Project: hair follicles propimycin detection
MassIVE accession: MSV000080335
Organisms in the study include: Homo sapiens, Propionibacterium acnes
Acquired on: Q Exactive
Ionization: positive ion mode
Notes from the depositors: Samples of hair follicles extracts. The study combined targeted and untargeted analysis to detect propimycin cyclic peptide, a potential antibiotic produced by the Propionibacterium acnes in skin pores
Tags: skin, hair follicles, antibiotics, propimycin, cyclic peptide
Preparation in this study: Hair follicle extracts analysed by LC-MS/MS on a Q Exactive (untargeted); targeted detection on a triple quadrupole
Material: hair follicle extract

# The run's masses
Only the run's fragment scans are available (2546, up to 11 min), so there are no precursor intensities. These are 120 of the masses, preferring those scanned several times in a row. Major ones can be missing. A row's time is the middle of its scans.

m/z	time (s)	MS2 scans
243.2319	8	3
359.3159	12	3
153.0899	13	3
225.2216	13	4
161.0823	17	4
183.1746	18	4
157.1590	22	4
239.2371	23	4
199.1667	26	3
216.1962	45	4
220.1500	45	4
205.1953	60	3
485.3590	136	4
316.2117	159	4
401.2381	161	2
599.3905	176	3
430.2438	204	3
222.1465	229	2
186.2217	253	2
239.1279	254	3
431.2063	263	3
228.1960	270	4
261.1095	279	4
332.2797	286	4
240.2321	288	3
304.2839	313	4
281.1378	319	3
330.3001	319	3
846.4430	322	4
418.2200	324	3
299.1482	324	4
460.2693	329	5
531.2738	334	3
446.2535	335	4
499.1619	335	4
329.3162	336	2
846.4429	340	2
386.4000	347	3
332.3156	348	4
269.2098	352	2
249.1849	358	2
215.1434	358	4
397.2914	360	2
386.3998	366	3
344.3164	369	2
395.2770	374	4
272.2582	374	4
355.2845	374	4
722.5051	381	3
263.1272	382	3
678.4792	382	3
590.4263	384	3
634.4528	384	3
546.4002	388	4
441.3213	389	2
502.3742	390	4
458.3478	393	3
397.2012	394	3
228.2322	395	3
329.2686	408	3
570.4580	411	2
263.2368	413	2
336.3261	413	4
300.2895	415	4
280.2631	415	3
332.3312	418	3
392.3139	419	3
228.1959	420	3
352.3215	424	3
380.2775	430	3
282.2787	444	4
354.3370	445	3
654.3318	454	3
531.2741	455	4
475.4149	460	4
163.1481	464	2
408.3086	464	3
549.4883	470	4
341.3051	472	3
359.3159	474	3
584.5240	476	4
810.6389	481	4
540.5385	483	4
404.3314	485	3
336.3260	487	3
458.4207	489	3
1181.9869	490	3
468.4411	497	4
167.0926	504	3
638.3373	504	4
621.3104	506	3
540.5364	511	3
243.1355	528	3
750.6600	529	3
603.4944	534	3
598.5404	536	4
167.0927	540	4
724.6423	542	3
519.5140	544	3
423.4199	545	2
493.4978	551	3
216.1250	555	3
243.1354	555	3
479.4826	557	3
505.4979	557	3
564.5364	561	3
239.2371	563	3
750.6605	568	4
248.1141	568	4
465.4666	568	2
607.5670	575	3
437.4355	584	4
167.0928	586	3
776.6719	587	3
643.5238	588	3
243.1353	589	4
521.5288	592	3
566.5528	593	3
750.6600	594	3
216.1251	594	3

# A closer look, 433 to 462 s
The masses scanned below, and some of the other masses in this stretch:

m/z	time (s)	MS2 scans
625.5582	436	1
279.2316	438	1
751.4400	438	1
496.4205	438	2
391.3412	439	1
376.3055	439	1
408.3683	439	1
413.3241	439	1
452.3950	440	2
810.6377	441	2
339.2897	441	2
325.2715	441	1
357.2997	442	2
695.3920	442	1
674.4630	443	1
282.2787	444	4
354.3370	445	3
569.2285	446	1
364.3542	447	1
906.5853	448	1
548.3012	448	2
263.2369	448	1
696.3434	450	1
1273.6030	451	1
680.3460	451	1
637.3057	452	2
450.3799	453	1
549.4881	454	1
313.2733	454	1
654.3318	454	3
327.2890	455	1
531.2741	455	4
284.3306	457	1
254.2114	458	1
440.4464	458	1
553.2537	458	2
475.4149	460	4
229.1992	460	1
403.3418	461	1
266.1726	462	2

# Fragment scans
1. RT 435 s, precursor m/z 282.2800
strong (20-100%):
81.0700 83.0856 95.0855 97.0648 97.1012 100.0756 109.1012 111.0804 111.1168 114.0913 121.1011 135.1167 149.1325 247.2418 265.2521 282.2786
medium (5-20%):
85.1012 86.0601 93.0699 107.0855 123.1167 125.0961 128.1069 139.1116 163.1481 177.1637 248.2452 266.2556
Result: Tentatively the lipid FA 18:1 amide (C18H35NO, [M+H]+). (p = 0.52).
Annotated peaks:
282.2786 = C18H36NO+ precursor
265.2521 = C18H33O+ (loss of NH3)
247.2418 = C18H31+ (loss of H2O + NH3)
149.1325 = C11H17+
139.1116 = C9H15O+ (loss of C9H21N)
128.1069 = C7H14NO+ (loss of C11H22)
125.0961 = C8H13O+ (loss of C10H23N)
114.0913 = C6H12NO+ (loss of C12H24)
111.1168 = C8H15+ (loss of C10H21NO)
111.0804 = C7H11O+ (loss of C11H25N)
109.1012 = C8H13+ (loss of C10H23NO)
107.0855 = C8H11+
100.0756 = C5H10NO+ (loss of C13H26)
97.1012 = C7H13+ (loss of C11H23NO)
97.0648 = C6H9O+ (loss of C12H27N)
95.0855 = C7H11+ (loss of C11H25NO)
93.0699 = C7H9+
86.0601 = C4H8NO+ (loss of C14H28)
85.1012 = C6H13+ (loss of C12H23NO)
83.0856 = C6H11+ (loss of C12H25NO)
81.0700 = C6H9+

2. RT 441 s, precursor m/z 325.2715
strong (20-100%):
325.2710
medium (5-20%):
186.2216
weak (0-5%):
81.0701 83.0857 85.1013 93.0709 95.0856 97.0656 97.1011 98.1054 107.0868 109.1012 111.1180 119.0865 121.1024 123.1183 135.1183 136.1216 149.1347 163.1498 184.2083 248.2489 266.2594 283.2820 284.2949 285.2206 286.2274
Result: By mass alone: 109.1012 C8H13+, 97.1011 C7H13+, 95.0856 C7H11+, 85.1013 C6H13+, 83.0857 C6H11+, 81.0701 C6H9+.

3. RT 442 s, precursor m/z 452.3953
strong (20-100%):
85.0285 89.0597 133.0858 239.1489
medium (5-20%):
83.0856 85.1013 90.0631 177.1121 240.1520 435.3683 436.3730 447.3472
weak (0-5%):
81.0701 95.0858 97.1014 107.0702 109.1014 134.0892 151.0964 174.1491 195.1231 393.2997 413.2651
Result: [M+NH4]+ of C24H50O6; a weak lead is CCCCCCCCCCCCCCOCCOCCOCCOCCOCCO or something close to it. (p = 0.52). Class: Organooxygen compounds.
Possible structures for C24H50O6 [M+NH4]+ (probability):
CCCCCCCCCCCCCCOCCOCCOCCOCCOCCO, p=50%
not listed, p=50%
Annotated peaks:
435.3683 = C24H51O6+ (loss of NH3)
239.1489 = C10H23O6+
151.0964 = C6H15O4+
97.1014 = C7H13+
95.0858 = C7H11+
85.1013 = C6H13+
85.0285 = C4H5O2+
83.0856 = C6H11+
81.0701 = C6H9+

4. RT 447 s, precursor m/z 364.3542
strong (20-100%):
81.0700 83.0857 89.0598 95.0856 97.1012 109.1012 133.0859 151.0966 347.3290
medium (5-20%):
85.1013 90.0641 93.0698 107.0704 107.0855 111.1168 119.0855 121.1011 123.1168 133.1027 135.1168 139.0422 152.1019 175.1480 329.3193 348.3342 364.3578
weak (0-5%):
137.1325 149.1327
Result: Ion formula probably C24H46NO+.

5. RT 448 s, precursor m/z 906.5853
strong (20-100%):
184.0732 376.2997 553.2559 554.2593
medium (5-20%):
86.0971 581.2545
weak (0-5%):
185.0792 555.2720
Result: Ion formula probably C50H85NO11P+. (p = 0.75).
Annotated peaks:
581.2545 = C29H42O10P+
555.2720 = C28H44O9P+
553.2559 = C28H42O9P+
184.0732 = C5H15NO4P+
86.0971 = C5H12N+

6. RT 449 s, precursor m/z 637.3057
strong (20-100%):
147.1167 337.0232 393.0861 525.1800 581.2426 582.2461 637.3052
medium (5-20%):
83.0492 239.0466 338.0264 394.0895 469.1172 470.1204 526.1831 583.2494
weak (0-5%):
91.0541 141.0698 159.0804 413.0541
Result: Ion formula probably C33H51O8P2+. (p = 0.58).
Possible structures for C33H50O8P2 [M+H]+ (probability):
CC(C)(C)c1ccc(OP2(=O)OCC3(CO2)COP(=O)(Oc2ccc(C(C)(C)C)cc2C(C)(C)C)OC3)c(C(C)(C)C)c1, p=47%
not listed, p=53%
Annotated peaks:
637.3052 = C33H51O8P2+ precursor
581.2426 = C29H43O8P2+ (loss of C4H8)
525.1800 = C25H35O8P2+ (loss of C8H16)
469.1172 = C21H27O8P2+ (loss of C12H24)
393.0861 = C15H23O8P2+
337.0232 = C11H15O8P2+
239.0466 = C11H12O4P+
147.1167 = C11H15+
83.0492 = C5H7O+

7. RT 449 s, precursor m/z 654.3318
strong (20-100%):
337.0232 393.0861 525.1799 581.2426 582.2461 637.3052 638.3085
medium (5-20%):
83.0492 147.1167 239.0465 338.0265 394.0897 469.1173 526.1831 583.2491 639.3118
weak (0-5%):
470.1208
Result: Tentatively CC(C)(C)c1ccc(OP2(=O)OCC3(CO2)COP(=O)(Oc2ccc(C(C)(C)C)cc2C(C)(C)C)OC3)c(C(C)(C)C)c1 (C33H50O8P2, [M+NH4]+). (p = 0.63).
Possible structures for C33H50O8P2 [M+NH4]+ (probability):
CC(C)(C)c1ccc(OP2(=O)OCC3(CO2)COP(=O)(Oc2ccc(C(C)(C)C)cc2C(C)(C)C)OC3)c(C(C)(C)C)c1, p=63%
not listed, p=37%
Annotated peaks:
637.3052 = C33H51O8P2+ (loss of NH3)
581.2426 = C29H43O8P2+ (loss of C4H11N)
525.1799 = C25H35O8P2+ (loss of C8H19N)
469.1173 = C21H27O8P2+ (loss of C12H27N)
393.0861 = C15H23O8P2+
337.0232 = C11H15O8P2+
239.0465 = C11H12O4P+
147.1167 = C11H15+
83.0492 = C5H7O+

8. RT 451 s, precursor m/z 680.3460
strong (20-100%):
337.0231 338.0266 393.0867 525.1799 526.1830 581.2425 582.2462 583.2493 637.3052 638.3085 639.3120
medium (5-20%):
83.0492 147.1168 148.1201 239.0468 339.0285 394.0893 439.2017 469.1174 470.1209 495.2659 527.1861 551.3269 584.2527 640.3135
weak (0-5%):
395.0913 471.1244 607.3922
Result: By mass alone: 147.1168 C11H15+, 83.0492 C5H7O+.

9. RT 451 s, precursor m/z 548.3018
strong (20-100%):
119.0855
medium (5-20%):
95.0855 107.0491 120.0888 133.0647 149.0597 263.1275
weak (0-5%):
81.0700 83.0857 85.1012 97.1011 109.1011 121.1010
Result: Formula candidates: C33H42NO6+ 0.61. Assuming C33H42NO6+: assigned product ions: 263.1275 C15H19O4+, 149.0597 C9H9O2+, 133.0647 C9H9O+, 119.0855 C9H11+, 107.0491 C7H7O+, 95.0855 C7H11+, 81.0700 C6H9+.

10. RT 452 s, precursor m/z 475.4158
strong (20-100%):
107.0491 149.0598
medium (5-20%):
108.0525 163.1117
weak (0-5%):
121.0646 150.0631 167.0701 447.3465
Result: [M+H]+ of C31H54O3; probably octadecyl 3-(3-tert-butyl-4-hydroxyphenyl)propanoate, CCCCCCCCCCCCCCCCCCOC(=O)CCc1ccc(O)c(C(C)(C)C)c1 or a near isomer. (p = 0.70). Class: Fatty Acyls.
Annotated peaks:
163.1117 = C11H15O+
149.0598 = C9H9O2+
121.0646 = C8H9O+
107.0491 = C7H7O+

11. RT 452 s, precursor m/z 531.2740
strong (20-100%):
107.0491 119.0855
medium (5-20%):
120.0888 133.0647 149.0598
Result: By mass alone: 119.0855 C9H11+. Formula candidates: C25H43N2O8S+ 0.14.

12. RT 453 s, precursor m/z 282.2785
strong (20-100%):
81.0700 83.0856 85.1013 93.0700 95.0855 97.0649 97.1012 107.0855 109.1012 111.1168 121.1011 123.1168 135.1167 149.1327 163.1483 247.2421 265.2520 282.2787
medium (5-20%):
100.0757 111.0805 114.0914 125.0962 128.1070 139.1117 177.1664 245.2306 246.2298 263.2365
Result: Tentatively the lipid FA 18:1 amide (C18H35NO, [M+H]+). (p = 0.51).
Annotated peaks:
282.2787 = C18H36NO+ precursor
265.2520 = C18H33O+ (loss of NH3)
247.2421 = C18H31+ (loss of H2O + NH3)
149.1327 = C11H17+
139.1117 = C9H15O+ (loss of C9H21N)
128.1070 = C7H14NO+ (loss of C11H22)
125.0962 = C8H13O+ (loss of C10H23N)
114.0914 = C6H12NO+ (loss of C12H24)
111.1168 = C8H15+ (loss of C10H21NO)
111.0805 = C7H11O+ (loss of C11H25N)
109.1012 = C8H13+ (loss of C10H23NO)
107.0855 = C8H11+
100.0757 = C5H10NO+ (loss of C13H26)
97.1012 = C7H13+ (loss of C11H23NO)
97.0649 = C6H9O+ (loss of C12H27N)
95.0855 = C7H11+ (loss of C11H25NO)
93.0700 = C7H9+
85.1013 = C6H13+ (loss of C12H23NO)
83.0856 = C6H11+ (loss of C12H25NO)
81.0700 = C6H9+

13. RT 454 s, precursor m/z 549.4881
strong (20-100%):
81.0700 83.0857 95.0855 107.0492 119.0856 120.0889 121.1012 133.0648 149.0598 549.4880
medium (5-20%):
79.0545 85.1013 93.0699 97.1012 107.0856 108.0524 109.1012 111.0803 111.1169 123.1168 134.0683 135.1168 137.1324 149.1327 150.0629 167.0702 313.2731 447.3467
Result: Ion formula probably C35H65O4+.
Annotated peaks:
549.4880 = C35H65O4+ precursor
313.2731 = C19H37O3+
167.0702 = C9H11O3+
149.1327 = C11H17+
149.0598 = C9H9O2+
137.1324 = C10H17+
133.0648 = C9H9O+
119.0856 = C9H11+
111.1169 = C8H15+
111.0803 = C7H11O+
109.1012 = C8H13+
107.0856 = C8H11+
107.0492 = C7H7O+
97.1012 = C7H13+
95.0855 = C7H11+
93.0699 = C7H9+
85.1013 = C6H13+
83.0857 = C6H11+
81.0700 = C6H9+
79.0545 = C6H7+

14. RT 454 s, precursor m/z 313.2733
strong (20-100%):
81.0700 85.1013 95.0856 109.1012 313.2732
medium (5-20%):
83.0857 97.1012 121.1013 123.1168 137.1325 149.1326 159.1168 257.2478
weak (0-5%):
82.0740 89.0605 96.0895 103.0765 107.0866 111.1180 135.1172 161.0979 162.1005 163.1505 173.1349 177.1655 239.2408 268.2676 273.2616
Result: Likely the lipid MG 16:0 (C19H38O4, [M+H-H2O]+). (p = 0.79).
Annotated peaks:
313.2732 = C19H37O3+ precursor
257.2478 = C16H33O2+ (loss of C3H4O)
159.1168 = C12H15+
149.1326 = C11H17+
137.1325 = C10H17+ (loss of C9H20O3)
109.1012 = C8H13+
97.1012 = C7H13+
95.0856 = C7H11+
85.1013 = C6H13+
83.0857 = C6H11+
81.0700 = C6H9+

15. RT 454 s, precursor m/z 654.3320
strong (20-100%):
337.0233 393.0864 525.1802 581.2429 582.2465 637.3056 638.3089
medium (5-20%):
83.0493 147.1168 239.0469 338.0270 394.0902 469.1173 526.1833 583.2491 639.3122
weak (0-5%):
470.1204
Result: Tentatively CC(C)(C)c1ccc(OP2(=O)OCC3(CO2)COP(=O)(Oc2ccc(C(C)(C)C)cc2C(C)(C)C)OC3)c(C(C)(C)C)c1 (C33H50O8P2, [M+NH4]+). (p = 0.64).
Possible structures for C33H50O8P2 [M+NH4]+ (probability):
CC(C)(C)c1ccc(OP2(=O)OCC3(CO2)COP(=O)(Oc2ccc(C(C)(C)C)cc2C(C)(C)C)OC3)c(C(C)(C)C)c1, p=64%
not listed, p=36%
Annotated peaks:
637.3056 = C33H51O8P2+ (loss of NH3)
581.2429 = C29H43O8P2+ (loss of C4H11N)
525.1802 = C25H35O8P2+ (loss of C8H19N)
469.1173 = C21H27O8P2+ (loss of C12H27N)
393.0864 = C15H23O8P2+
337.0233 = C11H15O8P2+
239.0469 = C11H12O4P+
147.1168 = C11H15+
83.0493 = C5H7O+

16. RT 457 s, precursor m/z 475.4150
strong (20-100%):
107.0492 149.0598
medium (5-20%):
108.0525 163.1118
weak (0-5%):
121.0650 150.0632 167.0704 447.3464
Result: [M+H]+ of C31H54O3; probably octadecyl 3-(3-tert-butyl-4-hydroxyphenyl)propanoate, CCCCCCCCCCCCCCCCCCOC(=O)CCc1ccc(O)c(C(C)(C)C)c1 or a near isomer. (p = 0.70). Class: Fatty Acyls.
Annotated peaks:
167.0704 = C9H11O3+
163.1118 = C11H15O+
149.0598 = C9H9O2+
107.0492 = C7H7O+

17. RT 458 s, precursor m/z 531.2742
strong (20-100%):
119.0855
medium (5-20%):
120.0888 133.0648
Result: By mass alone: 119.0855 C9H11+. Formula candidates: C25H43N2O8S+ 0.15.

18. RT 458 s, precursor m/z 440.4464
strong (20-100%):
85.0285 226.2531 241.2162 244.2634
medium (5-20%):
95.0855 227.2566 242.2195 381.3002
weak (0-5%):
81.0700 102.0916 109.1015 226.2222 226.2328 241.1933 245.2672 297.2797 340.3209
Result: Formula candidates: C28H58NO2+ 0.65. The first would be C28H57NO2 as [M+H]+. Assuming C28H58NO2+: assigned product ions: 340.3209 C21H42NO2+, 244.2634 C15H34NO+, 241.2162 C15H29O2+, 226.2531 C15H32N+, 109.1015 C8H13+, 95.0855 C7H11+, 85.0285 C4H5O2+, 81.0700 C6H9+.

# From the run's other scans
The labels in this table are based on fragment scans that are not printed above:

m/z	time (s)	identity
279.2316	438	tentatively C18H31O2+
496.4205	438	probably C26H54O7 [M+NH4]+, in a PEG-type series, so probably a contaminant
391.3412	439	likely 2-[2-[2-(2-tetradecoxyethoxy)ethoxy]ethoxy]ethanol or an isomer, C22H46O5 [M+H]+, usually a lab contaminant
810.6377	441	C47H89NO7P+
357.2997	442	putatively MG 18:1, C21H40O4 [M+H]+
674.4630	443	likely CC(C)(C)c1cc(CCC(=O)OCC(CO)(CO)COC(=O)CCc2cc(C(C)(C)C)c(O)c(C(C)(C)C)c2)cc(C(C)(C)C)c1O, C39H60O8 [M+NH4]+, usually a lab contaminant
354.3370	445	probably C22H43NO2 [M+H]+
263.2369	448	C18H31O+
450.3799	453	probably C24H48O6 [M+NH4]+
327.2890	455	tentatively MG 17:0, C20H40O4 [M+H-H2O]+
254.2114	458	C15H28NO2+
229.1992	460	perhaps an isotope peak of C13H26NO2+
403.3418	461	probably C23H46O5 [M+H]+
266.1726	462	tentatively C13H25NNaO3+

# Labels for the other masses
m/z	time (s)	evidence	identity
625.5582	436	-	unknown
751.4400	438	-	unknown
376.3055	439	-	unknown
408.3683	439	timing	probably [M+NH4]+ of the molecule that gives 391.3412 (C22H46O5), usually a lab contaminant
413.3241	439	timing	probably [M+Na]+ of the molecule that gives 391.3412 (C22H46O5), usually a lab contaminant
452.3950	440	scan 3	tentatively CCCCCCCCCCCCCCOCCOCCOCCOCCOCCO or an isomer, C24H50O6 [M+NH4]+, usually a lab contaminant
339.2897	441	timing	probably [M+H-H2O]+ of the molecule that gives 357.2997 (putatively MG 18:1)
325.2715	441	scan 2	unknown
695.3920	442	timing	probably [M+K]+ of the molecule that gives 674.4630 (C39H60O8), usually a lab contaminant
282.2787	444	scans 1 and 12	tentatively FA 18:1 amide, C18H35NO [M+H]+, usually a lab contaminant
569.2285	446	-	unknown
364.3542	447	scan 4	tentatively C24H46NO+
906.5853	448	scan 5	tentatively C50H85NO11P+
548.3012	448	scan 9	unknown
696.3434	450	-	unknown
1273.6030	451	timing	probably [2M+H]+ of the molecule that gives 654.3318 (C33H50O8P2), usually a lab contaminant
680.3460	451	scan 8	unknown
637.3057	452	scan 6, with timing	probably [M+H]+ of the molecule that gives 654.3318 (C33H50O8P2), usually a lab contaminant
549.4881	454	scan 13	tentatively C35H65O4+
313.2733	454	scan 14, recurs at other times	likely MG 16:0, C19H38O4 [M+H-H2O]+ (perhaps background, or a peak's tail)
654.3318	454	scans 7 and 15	tentatively CC(C)(C)c1ccc(OP2(=O)OCC3(CO2)COP(=O)(Oc2ccc(C(C)(C)C)cc2C(C)(C)C)OC3)c(C(C)(C)C)c1, C33H50O8P2 [M+NH4]+, usually a lab contaminant
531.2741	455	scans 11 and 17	unknown
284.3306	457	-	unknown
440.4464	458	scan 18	unknown
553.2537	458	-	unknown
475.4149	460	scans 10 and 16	likely octadecyl 3-(3-tert-butyl-4-hydroxyphenyl)propanoate or an isomer, C31H54O3 [M+H]+, usually a lab contaminant

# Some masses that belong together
- At 439 s, 3 masses probably come from one molecule, likely 2-[2-[2-(2-tetradecoxyethoxy)ethoxy]ethoxy]ethanol or an isomer (C22H46O5), usually a lab contaminant: 391.3412 [M+H]+, 413.3241 [M+Na]+ and 408.3683 [M+NH4]+.
- At 442 s, 2 masses probably come from one molecule, putatively MG 18:1 (C21H40O4): 357.2997 [M+H]+ and 339.2897 [M+H-H2O]+.
- At 443 s, 2 masses probably come from one molecule, likely CC(C)(C)c1cc(CCC(=O)OCC(CO)(CO)COC(=O)CCc2cc(C(C)(C)C)c(O)c(C(C)(C)C)c2)cc(C(C)(C)C)c1O (C39H60O8), usually a lab contaminant: 674.4630 [M+NH4]+ and 695.3920 [M+K]+.
- At 454 s, 3 masses probably come from one molecule, tentatively CC(C)(C)c1ccc(OP2(=O)OCC3(CO2)COP(=O)(Oc2ccc(C(C)(C)C)cc2C(C)(C)C)OC3)c(C(C)(C)C)c1 (C33H50O8P2), usually a lab contaminant: 654.3318 [M+NH4]+, 637.3057 [M+H]+ and 1273.6030 [2M+H]+.